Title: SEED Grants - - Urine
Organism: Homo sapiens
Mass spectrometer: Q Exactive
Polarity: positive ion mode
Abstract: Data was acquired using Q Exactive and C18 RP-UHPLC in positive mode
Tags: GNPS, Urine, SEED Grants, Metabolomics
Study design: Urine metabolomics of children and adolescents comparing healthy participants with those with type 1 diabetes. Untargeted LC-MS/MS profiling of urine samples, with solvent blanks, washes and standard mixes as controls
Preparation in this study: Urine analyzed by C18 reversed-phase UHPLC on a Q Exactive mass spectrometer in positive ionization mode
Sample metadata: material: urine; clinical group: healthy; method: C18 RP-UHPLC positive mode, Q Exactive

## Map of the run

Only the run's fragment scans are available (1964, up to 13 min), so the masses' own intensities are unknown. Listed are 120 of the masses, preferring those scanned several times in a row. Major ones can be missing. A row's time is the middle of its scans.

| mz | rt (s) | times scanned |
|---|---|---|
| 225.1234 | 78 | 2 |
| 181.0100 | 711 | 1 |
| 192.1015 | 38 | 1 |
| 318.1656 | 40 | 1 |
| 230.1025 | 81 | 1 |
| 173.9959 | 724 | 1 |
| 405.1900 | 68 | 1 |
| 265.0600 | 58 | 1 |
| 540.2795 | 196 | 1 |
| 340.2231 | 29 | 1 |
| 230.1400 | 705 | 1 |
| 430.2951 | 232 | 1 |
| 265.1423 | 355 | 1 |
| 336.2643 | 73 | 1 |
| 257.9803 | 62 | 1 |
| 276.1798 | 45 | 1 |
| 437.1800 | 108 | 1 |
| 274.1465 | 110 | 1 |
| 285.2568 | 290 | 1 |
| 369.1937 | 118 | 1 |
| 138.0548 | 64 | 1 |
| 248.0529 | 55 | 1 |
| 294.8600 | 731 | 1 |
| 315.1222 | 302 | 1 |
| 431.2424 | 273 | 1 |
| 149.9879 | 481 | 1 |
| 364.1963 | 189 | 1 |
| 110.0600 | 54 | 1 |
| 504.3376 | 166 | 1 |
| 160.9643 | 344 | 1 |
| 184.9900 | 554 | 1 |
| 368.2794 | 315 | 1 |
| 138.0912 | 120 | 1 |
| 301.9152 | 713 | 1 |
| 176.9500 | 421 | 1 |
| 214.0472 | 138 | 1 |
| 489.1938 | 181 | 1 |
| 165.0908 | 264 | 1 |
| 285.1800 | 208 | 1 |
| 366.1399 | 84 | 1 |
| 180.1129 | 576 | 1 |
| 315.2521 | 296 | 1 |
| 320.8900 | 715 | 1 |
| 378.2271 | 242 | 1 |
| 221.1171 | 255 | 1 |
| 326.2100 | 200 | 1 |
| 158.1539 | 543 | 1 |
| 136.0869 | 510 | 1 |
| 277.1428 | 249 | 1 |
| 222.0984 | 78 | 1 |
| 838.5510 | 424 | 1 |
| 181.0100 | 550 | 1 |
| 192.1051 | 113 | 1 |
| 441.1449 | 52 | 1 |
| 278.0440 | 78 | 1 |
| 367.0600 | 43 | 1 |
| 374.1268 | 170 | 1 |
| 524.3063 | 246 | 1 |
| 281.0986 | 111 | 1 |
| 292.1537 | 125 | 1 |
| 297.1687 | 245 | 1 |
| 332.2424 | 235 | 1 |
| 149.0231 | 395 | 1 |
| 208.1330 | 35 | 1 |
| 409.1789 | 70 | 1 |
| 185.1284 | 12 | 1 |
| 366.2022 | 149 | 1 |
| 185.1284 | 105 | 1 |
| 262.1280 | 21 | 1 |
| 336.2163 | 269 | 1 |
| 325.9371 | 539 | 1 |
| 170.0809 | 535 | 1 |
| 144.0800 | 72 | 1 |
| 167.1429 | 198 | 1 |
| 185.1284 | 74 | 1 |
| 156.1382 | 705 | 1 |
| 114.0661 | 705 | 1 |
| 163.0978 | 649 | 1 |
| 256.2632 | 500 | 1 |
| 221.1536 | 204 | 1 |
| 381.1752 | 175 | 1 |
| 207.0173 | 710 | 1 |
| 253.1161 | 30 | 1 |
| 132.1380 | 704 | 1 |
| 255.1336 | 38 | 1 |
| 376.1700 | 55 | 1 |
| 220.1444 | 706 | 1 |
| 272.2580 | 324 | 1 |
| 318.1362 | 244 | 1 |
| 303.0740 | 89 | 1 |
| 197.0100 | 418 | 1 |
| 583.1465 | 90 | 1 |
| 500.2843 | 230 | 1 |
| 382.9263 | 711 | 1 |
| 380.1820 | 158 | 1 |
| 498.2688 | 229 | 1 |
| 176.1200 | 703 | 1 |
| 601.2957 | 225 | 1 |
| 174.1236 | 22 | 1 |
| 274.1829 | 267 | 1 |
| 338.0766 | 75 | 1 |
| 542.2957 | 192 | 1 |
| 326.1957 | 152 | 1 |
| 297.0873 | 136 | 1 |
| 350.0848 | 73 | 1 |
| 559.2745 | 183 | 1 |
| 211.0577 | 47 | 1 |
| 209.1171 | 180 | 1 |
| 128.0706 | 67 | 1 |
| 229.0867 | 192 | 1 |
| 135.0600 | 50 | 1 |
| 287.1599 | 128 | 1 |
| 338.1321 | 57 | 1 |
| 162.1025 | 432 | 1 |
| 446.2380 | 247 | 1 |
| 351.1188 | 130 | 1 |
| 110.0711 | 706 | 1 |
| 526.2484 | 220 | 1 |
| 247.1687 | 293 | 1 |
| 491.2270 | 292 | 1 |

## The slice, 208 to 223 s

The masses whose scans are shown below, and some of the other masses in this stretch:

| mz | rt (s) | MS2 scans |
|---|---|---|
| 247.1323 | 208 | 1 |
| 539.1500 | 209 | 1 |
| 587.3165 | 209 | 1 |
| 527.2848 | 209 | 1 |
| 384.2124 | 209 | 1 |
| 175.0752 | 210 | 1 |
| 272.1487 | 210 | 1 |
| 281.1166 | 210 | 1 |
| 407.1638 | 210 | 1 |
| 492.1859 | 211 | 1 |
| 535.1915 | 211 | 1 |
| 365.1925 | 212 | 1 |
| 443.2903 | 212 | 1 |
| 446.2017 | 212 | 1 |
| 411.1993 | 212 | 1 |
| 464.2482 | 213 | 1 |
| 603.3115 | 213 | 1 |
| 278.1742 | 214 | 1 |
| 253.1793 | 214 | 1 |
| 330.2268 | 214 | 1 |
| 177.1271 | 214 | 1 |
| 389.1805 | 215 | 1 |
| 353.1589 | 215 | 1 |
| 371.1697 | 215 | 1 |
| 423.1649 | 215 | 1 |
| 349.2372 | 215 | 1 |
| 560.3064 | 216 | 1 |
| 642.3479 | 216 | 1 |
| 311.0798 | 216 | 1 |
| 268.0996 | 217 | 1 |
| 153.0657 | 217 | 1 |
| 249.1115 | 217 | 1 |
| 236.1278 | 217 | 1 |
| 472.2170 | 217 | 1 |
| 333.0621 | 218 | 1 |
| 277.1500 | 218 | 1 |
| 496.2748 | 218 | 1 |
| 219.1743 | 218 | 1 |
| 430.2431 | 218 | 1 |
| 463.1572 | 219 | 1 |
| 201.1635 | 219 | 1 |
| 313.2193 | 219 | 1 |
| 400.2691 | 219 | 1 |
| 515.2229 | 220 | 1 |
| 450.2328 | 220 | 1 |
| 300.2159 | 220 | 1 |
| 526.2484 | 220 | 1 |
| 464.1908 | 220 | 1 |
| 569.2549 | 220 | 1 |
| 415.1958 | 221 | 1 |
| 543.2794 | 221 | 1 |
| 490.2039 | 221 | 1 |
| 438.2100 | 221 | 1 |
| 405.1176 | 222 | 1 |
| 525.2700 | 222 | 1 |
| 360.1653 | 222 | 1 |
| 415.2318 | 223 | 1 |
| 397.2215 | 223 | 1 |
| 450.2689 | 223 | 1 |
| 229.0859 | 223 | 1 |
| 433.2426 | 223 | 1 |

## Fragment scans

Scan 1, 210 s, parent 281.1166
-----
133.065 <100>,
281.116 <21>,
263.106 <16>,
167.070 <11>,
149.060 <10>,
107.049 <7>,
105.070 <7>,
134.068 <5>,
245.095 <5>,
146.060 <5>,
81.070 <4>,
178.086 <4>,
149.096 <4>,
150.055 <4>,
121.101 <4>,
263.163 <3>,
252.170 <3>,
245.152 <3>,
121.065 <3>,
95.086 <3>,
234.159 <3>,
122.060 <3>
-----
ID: Composition C18H17O3+; not identified further. Likely class: Furanoid lignans.
Peaks:
- 281.116 = C18H17O3+ (precursor)
- 263.106 = C18H15O2+ loss of H2O
- 245.095 = C18H13O+ loss of 2 H2O
- 167.070 = C9H11O3+ loss of C9H6
- 149.060 = C9H9O2+ loss of C9H8O
- 133.065 = C9H9O+ loss of C9H8O2
- 107.049 = C7H7O+ loss of C11H10O2
- 105.070 = C8H9+ loss of C10H8O3
- 81.070 = C6H9+

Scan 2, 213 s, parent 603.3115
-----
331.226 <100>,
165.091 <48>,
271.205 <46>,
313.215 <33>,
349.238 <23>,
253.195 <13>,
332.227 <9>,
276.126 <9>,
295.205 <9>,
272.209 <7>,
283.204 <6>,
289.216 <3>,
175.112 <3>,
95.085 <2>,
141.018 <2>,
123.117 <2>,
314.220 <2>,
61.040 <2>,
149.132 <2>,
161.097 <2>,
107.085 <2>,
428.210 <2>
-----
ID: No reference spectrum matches. Candidate ion formulas, none certain: C28H47N2O12+, score 0.23.

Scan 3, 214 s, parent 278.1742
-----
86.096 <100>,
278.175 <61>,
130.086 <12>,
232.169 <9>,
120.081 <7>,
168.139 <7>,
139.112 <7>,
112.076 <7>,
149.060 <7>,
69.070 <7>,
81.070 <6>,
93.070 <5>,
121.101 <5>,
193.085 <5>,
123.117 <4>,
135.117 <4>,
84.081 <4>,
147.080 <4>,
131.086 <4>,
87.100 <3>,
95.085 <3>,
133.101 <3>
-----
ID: Composition C16H24NO3+; not identified further.
Peaks:
- 278.175 = C16H24NO3+ (precursor)
- 232.169 = C15H22NO+ loss of CH2O2
- 193.085 = C11H13O3+ loss of C5H11N
- 168.139 = C10H18NO+ loss of C6H6O2
- 149.060 = C9H9O2+ loss of C7H15NO
- 139.112 = C9H15O+ loss of C7H9NO2
- 135.117 = C10H15+ loss of C6H9NO3
- 130.086 = C6H12NO2+ loss of C10H12O
- 123.117 = C9H15+ loss of C7H9NO3
- 121.101 = C9H13+ loss of C7H11NO3
- 120.081 = C8H10N+ loss of C8H14O3
- 112.076 = C6H10NO+ loss of C10H14O2
- 93.070 = C7H9+ loss of C9H15NO3
- 86.096 = C5H12N+ loss of C11H12O3
- 81.070 = C6H9+ loss of C10H15NO3
- 69.070 = C5H9+

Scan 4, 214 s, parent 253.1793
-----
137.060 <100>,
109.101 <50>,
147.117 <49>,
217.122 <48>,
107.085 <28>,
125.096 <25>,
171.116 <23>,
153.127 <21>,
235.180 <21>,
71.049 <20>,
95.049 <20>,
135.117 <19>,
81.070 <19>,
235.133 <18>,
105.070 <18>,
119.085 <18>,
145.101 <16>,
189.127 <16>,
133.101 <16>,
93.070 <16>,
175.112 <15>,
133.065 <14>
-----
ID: C15H25O3+; most likely C15H24O3 as [M+H]+. No structure assigned.
Peaks:
- 189.127 = C13H17O+
- 175.112 = C12H15O+
- 171.116 = C13H15+
- 153.127 = C10H17O+ loss of C5H8O2
- 147.117 = C11H15+ loss of C4H10O3
- 137.060 = C8H9O2+ loss of C7H16O
- 135.117 = C10H15+ loss of C5H10O3
- 133.101 = C10H13+ loss of C5H12O3
- 133.065 = C9H9O+
- 125.096 = C8H13O+ loss of C7H12O2
- 119.085 = C9H11+ loss of C6H14O3
- 109.101 = C8H13+ loss of C7H12O3
- 107.085 = C8H11+ loss of C7H14O3
- 105.070 = C8H9+ loss of C7H16O3
- 95.049 = C6H7O+ loss of C9H18O2
- 93.070 = C7H9+ loss of C8H16O3
- 81.070 = C6H9+ loss of C9H16O3
- 71.049 = C4H7O+ loss of C11H18O2

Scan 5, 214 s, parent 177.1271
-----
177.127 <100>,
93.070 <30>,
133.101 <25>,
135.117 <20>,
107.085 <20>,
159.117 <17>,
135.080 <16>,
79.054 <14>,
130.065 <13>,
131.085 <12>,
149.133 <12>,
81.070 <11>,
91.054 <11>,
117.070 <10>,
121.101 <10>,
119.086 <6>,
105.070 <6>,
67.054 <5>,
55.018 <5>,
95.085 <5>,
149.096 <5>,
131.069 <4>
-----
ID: Composition C12H17O+; not identified further.
Peaks:
- 177.127 = C12H17O+ (precursor)
- 159.117 = C12H15+ loss of H2O
- 149.133 = C11H17+ loss of CO
- 149.096 = C10H13O+ loss of C2H4
- 135.117 = C10H15+ loss of C2H2O
- 135.080 = C9H11O+ loss of C3H6
- 133.101 = C10H13+ loss of C2H4O
- 131.085 = C10H11+ loss of C2H6O
- 121.101 = C9H13+ loss of C3H4O
- 119.086 = C9H11+ loss of C3H6O
- 117.070 = C9H9+ loss of C3H8O
- 107.085 = C8H11+ loss of C4H6O
- 105.070 = C8H9+ loss of C4H8O
- 95.085 = C7H11+ loss of C5H6O
- 93.070 = C7H9+ loss of C5H8O
- 91.054 = C7H7+ loss of C5H10O
- 81.070 = C6H9+ loss of C6H8O
- 79.054 = C6H7+ loss of C6H10O
- 67.054 = C5H7+ loss of C7H10O
- 55.018 = C3H3O+ loss of C9H14

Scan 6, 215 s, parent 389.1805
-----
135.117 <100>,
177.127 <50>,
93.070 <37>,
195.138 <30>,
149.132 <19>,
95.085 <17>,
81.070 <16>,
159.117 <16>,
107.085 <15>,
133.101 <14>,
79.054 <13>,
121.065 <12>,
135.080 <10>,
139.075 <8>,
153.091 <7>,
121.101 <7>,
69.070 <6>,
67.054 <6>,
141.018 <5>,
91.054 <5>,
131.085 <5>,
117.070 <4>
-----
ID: C18H29O9+; most likely C18H28O9 as [M+H]+. No structure assigned.
Peaks:
- 195.138 = C12H19O2+ loss of C6H10O7
- 177.127 = C12H17O+
- 159.117 = C12H15+
- 153.091 = C9H13O2+
- 149.132 = C11H17+
- 141.018 = C6H5O4+
- 139.075 = C8H11O2+
- 135.117 = C10H15+
- 135.080 = C9H11O+
- 133.101 = C10H13+
- 131.085 = C10H11+
- 121.101 = C9H13+
- 121.065 = C8H9O+
- 117.070 = C9H9+
- 107.085 = C8H11+
- 95.085 = C7H11+
- 93.070 = C7H9+
- 91.054 = C7H7+
- 81.070 = C6H9+
- 79.054 = C6H7+
- 69.070 = C5H9+
- 67.054 = C5H7+

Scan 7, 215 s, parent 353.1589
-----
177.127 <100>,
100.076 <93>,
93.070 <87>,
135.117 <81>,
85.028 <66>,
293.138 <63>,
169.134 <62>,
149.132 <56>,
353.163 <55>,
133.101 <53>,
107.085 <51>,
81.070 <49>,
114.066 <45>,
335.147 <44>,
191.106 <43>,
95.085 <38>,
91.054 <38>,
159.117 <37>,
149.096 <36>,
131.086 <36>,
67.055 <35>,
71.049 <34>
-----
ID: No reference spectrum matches. No formula scored well. Neutral losses: C2H4O2 to 293.138, C6H10O5 to 191.106, C6H8O6 to 177.127. By mass alone: 169.134 C9H17N2O+, 159.117 C12H15+, 149.132 C11H17+, 149.096 C10H13O+, 135.117 C10H15+, 133.101 C10H13+, 131.086 C10H11+, 114.066 C4H8N3O+, 107.085 C8H11+, 100.076 C5H10NO+, 95.085 C7H11+, 93.070 C7H9+, 91.054 C7H7+, 85.028 C4H5O2+, 81.070 C6H9+, 71.049 C4H7O+, 67.055 C5H7+.

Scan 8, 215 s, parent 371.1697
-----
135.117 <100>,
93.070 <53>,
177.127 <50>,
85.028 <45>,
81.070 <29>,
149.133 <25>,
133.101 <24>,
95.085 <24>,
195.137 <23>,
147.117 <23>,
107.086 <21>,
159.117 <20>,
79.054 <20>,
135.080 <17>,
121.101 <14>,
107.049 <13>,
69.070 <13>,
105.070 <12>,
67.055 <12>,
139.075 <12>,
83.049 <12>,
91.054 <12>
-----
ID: Appears at about the same time as scan 6, and the two masses fit one molecule, C18H28O9, as [M+H]+ there and [M+H-H2O]+ here. The ion is then C18H27O8+.
Peaks:
- 195.137 = C12H19O2+ loss of C6H8O6
- 177.127 = C12H17O+ loss of C6H10O7
- 159.117 = C12H15+
- 149.133 = C11H17+
- 147.117 = C11H15+
- 139.075 = C8H11O2+
- 135.117 = C10H15+
- 135.080 = C9H11O+
- 133.101 = C10H13+
- 121.101 = C9H13+
- 107.086 = C8H11+
- 107.049 = C7H7O+
- 105.070 = C8H9+
- 95.085 = C7H11+
- 93.070 = C7H9+
- 91.054 = C7H7+
- 85.028 = C4H5O2+
- 83.049 = C5H7O+
- 81.070 = C6H9+
- 79.054 = C6H7+
- 69.070 = C5H9+
- 67.055 = C5H7+

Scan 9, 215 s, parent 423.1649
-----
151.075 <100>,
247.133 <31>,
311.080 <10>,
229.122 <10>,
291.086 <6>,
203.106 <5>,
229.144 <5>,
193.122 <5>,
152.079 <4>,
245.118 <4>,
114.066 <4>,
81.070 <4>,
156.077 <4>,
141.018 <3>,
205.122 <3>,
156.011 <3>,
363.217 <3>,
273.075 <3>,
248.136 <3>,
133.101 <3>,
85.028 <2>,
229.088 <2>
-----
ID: Composition C21H27O9+; not identified further.
Peaks:
- 291.086 = C15H15O6+ loss of C6H12O3
- 247.133 = C15H19O3+ loss of C6H8O6
- 229.144 = C12H21O4+ loss of C9H6O5
- 229.122 = C15H17O2+ loss of C6H10O7
- 203.106 = C13H15O2+
- 193.122 = C12H17O2+
- 151.075 = C9H11O2+

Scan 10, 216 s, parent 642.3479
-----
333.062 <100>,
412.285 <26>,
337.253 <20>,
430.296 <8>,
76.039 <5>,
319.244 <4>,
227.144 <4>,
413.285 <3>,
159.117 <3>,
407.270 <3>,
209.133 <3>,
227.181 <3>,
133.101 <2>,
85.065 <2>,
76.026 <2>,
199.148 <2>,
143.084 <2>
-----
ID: C32H52NO12+; most likely C32H51NO12 as [M+H]+. No structure assigned. Likely class: Steroids and steroid derivatives.
Possible structures for C32H51NO12 [M+H]+ (probability):
- CC(CCC(=O)NCC(=O)O)C1CCC2C3C(O)CC4CC(OC5OC(C(=O)O)C(O)C(O)C5O)CCC4(C)C3CC(O)C12C: 43%
- CC(CCC(=O)NCC(=O)O)C1CCC2C3CCC4CC(OC5OC(C(=O)O)C(O)C(O)C5O)CC(O)C4(C)C3CC(O)C12C: 9%
- not listed: 48%
Peaks:
- 430.296 = C26H40NO4+
- 412.285 = C26H38NO3+
- 337.253 = C24H33O+
- 333.062 = C19H11NO5+•
- 76.039 = C2H6NO2+

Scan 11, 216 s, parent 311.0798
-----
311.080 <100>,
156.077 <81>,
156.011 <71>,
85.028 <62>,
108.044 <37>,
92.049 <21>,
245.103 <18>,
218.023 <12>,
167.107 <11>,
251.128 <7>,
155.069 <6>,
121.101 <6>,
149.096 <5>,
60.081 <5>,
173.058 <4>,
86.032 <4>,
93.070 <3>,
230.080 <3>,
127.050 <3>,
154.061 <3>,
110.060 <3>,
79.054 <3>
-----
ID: Level 3: C12H14N4O4S | [M+H]+ | Sulfadimethoxine or isomer | COc1cc(NS(=O)(=O)c2ccc(N)cc2)nc(OC)n1 The spectrum does not separate it from Sulfadoxine (COc1ncnc(NS(=O)(=O)c2ccc(N)cc2)c1OC). (Benzenoids > Benzene and substituted derivatives).
Peaks:
- 311.080 = C12H15N4O4S+ (precursor)
- 245.103 = C12H13N4O2+ loss of H2O2S
- 218.023 = C6H8N3O4S+ loss of C6H7N
- 156.077 = C6H10N3O2+ loss of C6H5NO2S
- 156.011 = C6H6NO2S+ loss of C6H9N3O2
- 154.061 = C6H8N3O2+ loss of C6H7NO2S
- 127.050 = C5H7N2O2+ loss of C7H8N2O2S
- 110.060 = C6H8NO+
- 108.044 = C6H6NO+
- 92.049 = C6H6N+

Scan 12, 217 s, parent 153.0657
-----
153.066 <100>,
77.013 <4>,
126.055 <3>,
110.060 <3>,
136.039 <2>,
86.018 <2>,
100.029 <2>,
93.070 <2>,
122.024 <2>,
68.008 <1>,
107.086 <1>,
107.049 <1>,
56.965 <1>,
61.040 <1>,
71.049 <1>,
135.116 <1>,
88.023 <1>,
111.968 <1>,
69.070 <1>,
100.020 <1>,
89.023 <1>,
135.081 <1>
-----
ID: [M+H]+ of C7H8N2O2, probably N1-Methyl-2-pyridone-5-carboxamide, Cn1cc(C(N)=O)ccc1=O.
Possible structures for C7H8N2O2 [M+H]+ (probability):
- N1-Methyl-2-pyridone-5-carboxamide, Cn1cc(C(N)=O)ccc1=O: 85%
- not listed: 15%
Peaks:
- 153.066 = C7H9N2O2+ (precursor)
- 136.039 = C7H6NO2+ loss of NH3
- 126.055 = C6H8NO2+ loss of HCN
- 122.024 = C6H4NO2+ loss of CH5N
- 110.060 = C6H8NO+ loss of HNCO
- 77.013 = C4HN2+ loss of C3H8O2
- 71.049 = C4H7O+ loss of C3H2N2O
- 69.070 = C5H9+ loss of C2N2O2

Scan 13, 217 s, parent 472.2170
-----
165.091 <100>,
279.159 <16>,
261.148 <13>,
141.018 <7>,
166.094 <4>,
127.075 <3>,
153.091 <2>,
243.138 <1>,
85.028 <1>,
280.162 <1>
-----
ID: Likely alpha-CEHC glucuronide, Cc1c(C)c2c(c(C)c1OC1OC(C(=O)O)C(O)C(O)C1O)CCC(C)(CCC(=O)O)O2 or a close isomer (C22H30O10, [M+NH4]+). Likely class: Organooxygen compounds.
Possible structures for C22H30O10 [M+NH4]+ (probability):
- alpha-CEHC glucuronide, Cc1c(C)c2c(c(C)c1OC1OC(C(=O)O)C(O)C(O)C1O)CCC(C)(CCC(=O)O)O2: 36%
- not listed: 64%
Peaks:
- 279.159 = C16H23O4+ loss of C6H11NO6
- 261.148 = C16H21O3+
- 165.091 = C10H13O2+
- 141.018 = C6H5O4+

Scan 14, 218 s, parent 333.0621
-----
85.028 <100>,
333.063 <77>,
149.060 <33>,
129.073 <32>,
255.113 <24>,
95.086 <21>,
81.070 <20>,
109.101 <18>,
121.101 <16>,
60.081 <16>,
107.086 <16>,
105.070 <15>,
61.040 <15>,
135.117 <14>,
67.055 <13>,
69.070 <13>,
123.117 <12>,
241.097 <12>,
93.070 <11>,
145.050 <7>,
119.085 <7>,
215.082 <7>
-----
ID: Appears at about the same time as scan 11, and the two masses fit one molecule, C12H14N4O4S, as [M+H]+ there and [M+Na]+ here. Tentatively Sulfadimethoxine, COc1cc(NS(=O)(=O)c2ccc(N)cc2)nc(OC)n1 (C12H14N4O4S, [M+Na]+). Likely class: Benzene and substituted derivatives. This ion alone may not settle the call.
Peaks:
- 333.063 = C12H14N4NaO4S+ (precursor)
- 149.060 = C9H9O2+ loss of C3H5N4NaO2S
- 121.101 = C9H13+
- 119.085 = C9H11+
- 109.101 = C8H13+
- 107.086 = C8H11+
- 105.070 = C8H9+
- 95.086 = C7H11+
- 93.070 = C7H9+
- 85.028 = C4H5O2+
- 81.070 = C6H9+
- 69.070 = C5H9+
- 67.055 = C5H7+
- 60.081 = C3H10N+

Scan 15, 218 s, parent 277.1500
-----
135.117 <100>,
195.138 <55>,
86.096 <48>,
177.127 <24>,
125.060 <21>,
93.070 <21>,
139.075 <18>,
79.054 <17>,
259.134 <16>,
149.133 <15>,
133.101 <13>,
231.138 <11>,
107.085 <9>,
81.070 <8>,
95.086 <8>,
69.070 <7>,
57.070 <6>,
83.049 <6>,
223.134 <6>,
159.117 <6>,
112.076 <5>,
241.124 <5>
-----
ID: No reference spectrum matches. No formula scored well. By mass alone: 112.076 C6H10NO+, 86.096 C5H12N+, 69.070 C5H9+, 57.070 C4H9+.

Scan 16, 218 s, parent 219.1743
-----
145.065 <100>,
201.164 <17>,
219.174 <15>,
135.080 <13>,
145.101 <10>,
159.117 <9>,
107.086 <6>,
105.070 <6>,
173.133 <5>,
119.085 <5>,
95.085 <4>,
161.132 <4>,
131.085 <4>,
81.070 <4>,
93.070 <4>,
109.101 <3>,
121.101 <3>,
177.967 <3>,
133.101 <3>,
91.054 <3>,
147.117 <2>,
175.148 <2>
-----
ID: Composition C15H23O+; not identified further. Some main peaks are unassigned, so the spectrum may be mixed.

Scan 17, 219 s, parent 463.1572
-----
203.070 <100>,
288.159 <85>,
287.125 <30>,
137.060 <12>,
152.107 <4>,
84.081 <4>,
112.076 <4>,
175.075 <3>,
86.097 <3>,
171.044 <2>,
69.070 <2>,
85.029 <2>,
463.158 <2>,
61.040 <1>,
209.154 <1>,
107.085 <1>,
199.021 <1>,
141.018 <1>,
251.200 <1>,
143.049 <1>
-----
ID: C21H28NaO10+; most likely C21H28O10 as [M+Na]+. No structure assigned. A better scan would help confirm this.
Peaks:
- 463.158 = C21H28NaO10+ (precursor)
- 287.125 = C15H20NaO4+ loss of C6H8O6
- 203.070 = C12H11O3+
- 137.060 = C8H9O2+

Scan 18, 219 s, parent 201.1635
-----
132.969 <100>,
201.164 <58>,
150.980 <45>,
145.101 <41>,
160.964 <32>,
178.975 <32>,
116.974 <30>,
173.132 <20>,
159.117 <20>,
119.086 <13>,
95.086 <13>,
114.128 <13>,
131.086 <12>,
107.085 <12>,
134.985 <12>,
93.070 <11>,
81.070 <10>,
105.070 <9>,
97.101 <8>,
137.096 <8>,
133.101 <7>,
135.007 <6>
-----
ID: Composition C15H21+; not identified further. Some main peaks are unassigned, so the spectrum may be mixed.

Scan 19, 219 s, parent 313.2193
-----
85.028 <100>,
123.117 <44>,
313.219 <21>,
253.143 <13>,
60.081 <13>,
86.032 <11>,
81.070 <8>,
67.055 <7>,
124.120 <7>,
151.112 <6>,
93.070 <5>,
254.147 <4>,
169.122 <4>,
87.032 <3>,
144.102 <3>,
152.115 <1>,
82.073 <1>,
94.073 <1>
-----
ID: Ion formula probably C17H30NO4+. The selected precursor is its M+1 isotope peak.

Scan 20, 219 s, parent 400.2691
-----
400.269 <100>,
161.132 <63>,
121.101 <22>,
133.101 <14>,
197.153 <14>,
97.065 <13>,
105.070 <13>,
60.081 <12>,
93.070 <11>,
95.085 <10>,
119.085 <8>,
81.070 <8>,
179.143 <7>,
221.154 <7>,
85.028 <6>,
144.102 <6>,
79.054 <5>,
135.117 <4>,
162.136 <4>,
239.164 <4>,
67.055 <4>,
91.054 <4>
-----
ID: Tentatively the lipid CAR 14:2;O2 (C21H37NO6, [M+H]+).
Peaks:
- 400.269 = C21H38NO6+ (precursor)
- 239.164 = C14H23O3+ loss of C7H15NO3
- 221.154 = C14H21O2+ loss of C7H17NO4
- 197.153 = C12H21O2+
- 179.143 = C12H19O+
- 161.132 = C12H17+
- 144.102 = C7H14NO2+
- 135.117 = C10H15+
- 133.101 = C10H13+
- 121.101 = C9H13+
- 119.085 = C9H11+
- 105.070 = C8H9+
- 97.065 = C6H9O+
- 95.085 = C7H11+
- 93.070 = C7H9+
- 91.054 = C7H7+
- 85.028 = C4H5O2+
- 81.070 = C6H9+
- 79.054 = C6H7+
- 67.055 = C5H7+
- 60.081 = C3H10N+

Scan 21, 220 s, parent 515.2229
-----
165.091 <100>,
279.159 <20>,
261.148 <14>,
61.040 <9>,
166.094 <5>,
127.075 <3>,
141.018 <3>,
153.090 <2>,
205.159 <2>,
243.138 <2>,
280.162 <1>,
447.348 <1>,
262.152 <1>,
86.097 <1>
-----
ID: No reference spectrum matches. Candidate ion formulas, none certain: C23H35N2O11+, score 0.48.

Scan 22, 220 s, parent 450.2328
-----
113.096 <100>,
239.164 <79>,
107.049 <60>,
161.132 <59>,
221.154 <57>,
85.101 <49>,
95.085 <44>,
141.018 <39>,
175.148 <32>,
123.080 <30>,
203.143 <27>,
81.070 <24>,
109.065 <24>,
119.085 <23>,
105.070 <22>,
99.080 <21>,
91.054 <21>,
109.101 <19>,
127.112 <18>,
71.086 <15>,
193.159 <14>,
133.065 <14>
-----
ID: C20H36NO10+; most likely C20H32O10 as [M+NH4]+. No structure assigned.
Peaks:
- 239.164 = C14H23O3+
- 221.154 = C14H21O2+
- 203.143 = C14H19O+
- 193.159 = C13H21O+
- 175.148 = C13H19+
- 161.132 = C12H17+
- 141.018 = C6H5O4+
- 133.065 = C9H9O+
- 127.112 = C8H15O+
- 123.080 = C8H11O+
- 119.085 = C9H11+
- 113.096 = C7H13O+
- 109.101 = C8H13+
- 109.065 = C7H9O+
- 107.049 = C7H7O+
- 105.070 = C8H9+
- 99.080 = C6H11O+
- 95.085 = C7H11+
- 91.054 = C7H7+
- 85.101 = C6H13+
- 81.070 = C6H9+
- 71.086 = C5H11+

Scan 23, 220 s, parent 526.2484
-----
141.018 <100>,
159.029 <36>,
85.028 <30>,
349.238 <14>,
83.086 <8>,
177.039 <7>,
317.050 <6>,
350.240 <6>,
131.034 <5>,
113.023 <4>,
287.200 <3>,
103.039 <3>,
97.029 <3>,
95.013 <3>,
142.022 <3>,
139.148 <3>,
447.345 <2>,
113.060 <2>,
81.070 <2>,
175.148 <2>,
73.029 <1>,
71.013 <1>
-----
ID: C22H40NO13+; most likely C22H36O13 as [M+NH4]+. No structure assigned.
Peaks:
- 349.238 = C21H33O4+
- 177.039 = C6H9O6+
- 159.029 = C6H7O5+
- 141.018 = C6H5O4+
- 131.034 = C5H7O4+
- 113.023 = C5H5O3+
- 85.028 = C4H5O2+
- 83.086 = C6H11+

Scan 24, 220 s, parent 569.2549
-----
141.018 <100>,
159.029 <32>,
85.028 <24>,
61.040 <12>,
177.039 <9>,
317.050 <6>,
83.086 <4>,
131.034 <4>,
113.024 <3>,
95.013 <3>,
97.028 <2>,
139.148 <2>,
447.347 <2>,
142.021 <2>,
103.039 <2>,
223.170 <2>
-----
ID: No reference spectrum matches. No formula scored well. By mass alone: 159.029 C6H7O5+, 141.018 C6H5O4+, 85.028 C4H5O2+.

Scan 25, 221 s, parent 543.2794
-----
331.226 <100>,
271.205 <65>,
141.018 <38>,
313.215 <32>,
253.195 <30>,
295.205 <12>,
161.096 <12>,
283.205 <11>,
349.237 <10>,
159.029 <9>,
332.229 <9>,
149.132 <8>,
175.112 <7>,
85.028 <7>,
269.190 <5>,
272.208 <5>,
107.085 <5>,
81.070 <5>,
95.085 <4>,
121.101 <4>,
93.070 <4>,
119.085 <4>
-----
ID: C27H43O11+; most likely C27H42O11 as [M+H]+. No structure assigned. Likely class: Steroids and steroid derivatives.
Possible structures for C27H42O11 [M+H]+ (probability):
- CC12CCC(OC3OC(C(=O)O)C(O)C(O)C3O)CC1CCC1C2C(=O)CC2(C)C1CCC2(O)C(O)CO: 16%
- Cortolone-3-glucuronide, CC12CC(OC3OC(C(=O)O)C(O)C(O)C3O)CCC1CCC1C2C(=O)CC2(C)C1CCC2(O)C(O)CO: 7%
- CC12CCC(O)CC1CCC1C2C(O)CC2(C)C1CCC2(O)C(=O)COC1OC(C(=O)O)C(O)C(O)C1O: 4%
- not listed: 73%
Peaks:
- 349.237 = C21H33O4+ loss of C6H10O7
- 331.226 = C21H31O3+
- 313.215 = C21H29O2+
- 295.205 = C21H27O+
- 283.205 = C20H27O+
- 271.205 = C19H27O+
- 269.190 = C19H25O+
- 253.195 = C19H25+
- 175.112 = C12H15O+
- 161.096 = C11H13O+
- 159.029 = C6H7O5+
- 149.132 = C11H17+
- 141.018 = C6H5O4+
- 121.101 = C9H13+
- 107.085 = C8H11+
- 95.085 = C7H11+
- 85.028 = C4H5O2+
- 81.070 = C6H9+

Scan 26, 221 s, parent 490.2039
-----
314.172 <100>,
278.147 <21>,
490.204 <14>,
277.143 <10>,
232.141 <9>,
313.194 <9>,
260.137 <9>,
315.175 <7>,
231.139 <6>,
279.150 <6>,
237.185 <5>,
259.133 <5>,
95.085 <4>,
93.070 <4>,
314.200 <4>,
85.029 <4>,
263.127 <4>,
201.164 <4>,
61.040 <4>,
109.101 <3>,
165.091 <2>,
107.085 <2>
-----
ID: Ion formula probably C20H37KNO10+. This ion alone may not settle the call.
Peaks:
- 490.204 = C20H37KNO10+ (precursor)
- 314.172 = C14H29KNO4+ loss of C6H8O6
- 259.133 = C16H19O3+
- 237.185 = C15H25O2+
- 231.139 = C15H19O2+
- 95.085 = C7H11+
- 93.070 = C7H9+

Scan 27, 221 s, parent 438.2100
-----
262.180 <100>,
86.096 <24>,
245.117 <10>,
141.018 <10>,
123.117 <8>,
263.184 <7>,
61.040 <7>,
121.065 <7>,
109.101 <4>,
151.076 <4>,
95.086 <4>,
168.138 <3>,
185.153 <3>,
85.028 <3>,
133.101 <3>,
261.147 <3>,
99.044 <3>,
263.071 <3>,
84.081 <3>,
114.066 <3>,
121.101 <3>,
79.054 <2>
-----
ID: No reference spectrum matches. No formula scored well. By mass alone: 123.117 C9H15+, 121.065 C8H9O+, 86.096 C5H12N+.

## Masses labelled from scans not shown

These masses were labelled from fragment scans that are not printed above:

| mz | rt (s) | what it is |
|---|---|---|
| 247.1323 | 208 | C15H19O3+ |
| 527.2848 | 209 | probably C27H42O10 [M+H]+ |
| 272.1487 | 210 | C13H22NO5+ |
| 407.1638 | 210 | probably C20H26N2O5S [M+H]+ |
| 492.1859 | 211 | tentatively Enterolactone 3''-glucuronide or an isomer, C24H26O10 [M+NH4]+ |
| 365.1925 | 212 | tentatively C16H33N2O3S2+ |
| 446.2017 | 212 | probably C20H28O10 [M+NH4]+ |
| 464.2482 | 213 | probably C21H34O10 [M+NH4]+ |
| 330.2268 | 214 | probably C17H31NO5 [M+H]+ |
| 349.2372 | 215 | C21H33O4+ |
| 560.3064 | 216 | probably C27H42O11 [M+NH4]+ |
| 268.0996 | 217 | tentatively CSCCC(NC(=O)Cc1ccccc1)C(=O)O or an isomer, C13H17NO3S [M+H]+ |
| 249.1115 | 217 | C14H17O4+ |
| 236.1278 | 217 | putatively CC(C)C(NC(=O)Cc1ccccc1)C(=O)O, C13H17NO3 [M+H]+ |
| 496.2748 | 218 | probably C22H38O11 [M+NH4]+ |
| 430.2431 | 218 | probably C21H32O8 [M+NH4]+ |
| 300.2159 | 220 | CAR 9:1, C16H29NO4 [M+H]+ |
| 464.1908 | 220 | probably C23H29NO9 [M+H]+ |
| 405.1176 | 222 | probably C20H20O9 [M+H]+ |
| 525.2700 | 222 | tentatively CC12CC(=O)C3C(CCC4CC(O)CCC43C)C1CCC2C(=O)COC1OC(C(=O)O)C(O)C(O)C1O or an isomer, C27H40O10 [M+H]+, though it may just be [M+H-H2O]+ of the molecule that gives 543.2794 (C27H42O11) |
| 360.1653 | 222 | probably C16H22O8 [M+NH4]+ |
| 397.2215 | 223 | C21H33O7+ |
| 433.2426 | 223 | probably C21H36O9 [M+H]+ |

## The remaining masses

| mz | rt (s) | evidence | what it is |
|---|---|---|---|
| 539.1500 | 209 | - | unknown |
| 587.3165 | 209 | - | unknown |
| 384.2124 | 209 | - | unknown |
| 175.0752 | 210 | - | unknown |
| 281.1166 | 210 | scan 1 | C18H17O3+ |
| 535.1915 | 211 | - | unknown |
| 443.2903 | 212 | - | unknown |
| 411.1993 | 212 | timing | probably [M+H-2H2O]+ of the molecule that gives 464.2482 (C21H34O10) |
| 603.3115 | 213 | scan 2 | unknown |
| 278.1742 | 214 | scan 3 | C16H24NO3+ |
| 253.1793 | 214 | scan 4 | probably C15H24O3 [M+H]+ |
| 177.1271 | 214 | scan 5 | C12H17O+ |
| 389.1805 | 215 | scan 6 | probably C18H28O9 [M+H]+ |
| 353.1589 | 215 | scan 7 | unknown |
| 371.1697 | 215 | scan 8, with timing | probably [M+H-H2O]+ of the molecule that gives 389.1805 (C18H28O9) |
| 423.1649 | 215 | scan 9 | C21H27O9+ |
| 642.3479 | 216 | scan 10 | probably C32H51NO12 [M+H]+ |
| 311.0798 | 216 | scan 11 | tentatively Sulfadimethoxine or an isomer, C12H14N4O4S [M+H]+, often an added standard |
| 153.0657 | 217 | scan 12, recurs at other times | likely N1-Methyl-2-pyridone-5-carboxamide, C7H8N2O2 [M+H]+ (perhaps background, or a peak's tail) |
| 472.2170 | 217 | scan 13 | likely alpha-CEHC glucuronide or an isomer, C22H30O10 [M+NH4]+ |
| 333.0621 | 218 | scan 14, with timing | probably [M+Na]+ of the molecule that gives 311.0798 (tentatively Sulfadimethoxine or an isomer), often an added standard |
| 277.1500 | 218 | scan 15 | unknown |
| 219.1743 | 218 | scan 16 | probably C15H23O+ (the spectrum may be mixed) |
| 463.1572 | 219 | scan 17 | probably C21H28O10 [M+Na]+ |
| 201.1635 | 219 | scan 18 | probably C15H21+ (the spectrum may be mixed) |
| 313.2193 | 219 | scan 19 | perhaps an isotope peak of C17H30NO4+ |
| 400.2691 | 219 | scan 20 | tentatively CAR 14:2;O2, C21H37NO6 [M+H]+ |
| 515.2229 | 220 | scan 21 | unknown |
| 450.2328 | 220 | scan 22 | probably C20H32O10 [M+NH4]+ |
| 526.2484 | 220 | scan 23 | probably C22H36O13 [M+NH4]+ |
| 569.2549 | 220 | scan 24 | unknown |
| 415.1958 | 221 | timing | probably [M+H-H2O]+ of the molecule that gives 450.2328 (C20H32O10) |
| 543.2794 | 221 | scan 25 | probably C27H42O11 [M+H]+ |
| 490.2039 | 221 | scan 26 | tentatively C20H37KNO10+ |
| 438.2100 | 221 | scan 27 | unknown |
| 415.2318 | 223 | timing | probably [M+H-H2O]+ of the molecule that gives 433.2426 (C21H36O9) |
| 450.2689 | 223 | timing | probably [M+NH4]+ of the molecule that gives 433.2426 (C21H36O9) |
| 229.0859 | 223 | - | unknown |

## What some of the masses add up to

- At 213 s, 2 masses probably come from one molecule, C21H34O10: 464.2482 [M+NH4]+ and 411.1993 [M+H-2H2O]+.
- At 215 s, 2 masses probably come from one molecule, C18H28O9: 389.1805 [M+H]+ and 371.1697 [M+H-H2O]+.
- At 216 s, 2 masses probably come from one molecule, tentatively Sulfadimethoxine or an isomer (C12H14N4O4S), often an added standard: 311.0798 [M+H]+ and 333.0621 [M+Na]+.
- At 220 s, 2 masses probably come from one molecule, C20H32O10: 450.2328 [M+NH4]+ and 415.1958 [M+H-H2O]+.
- At 223 s, 3 masses probably come from one molecule, C21H36O9: 433.2426 [M+H]+, 450.2689 [M+NH4]+ and 415.2318 [M+H-H2O]+.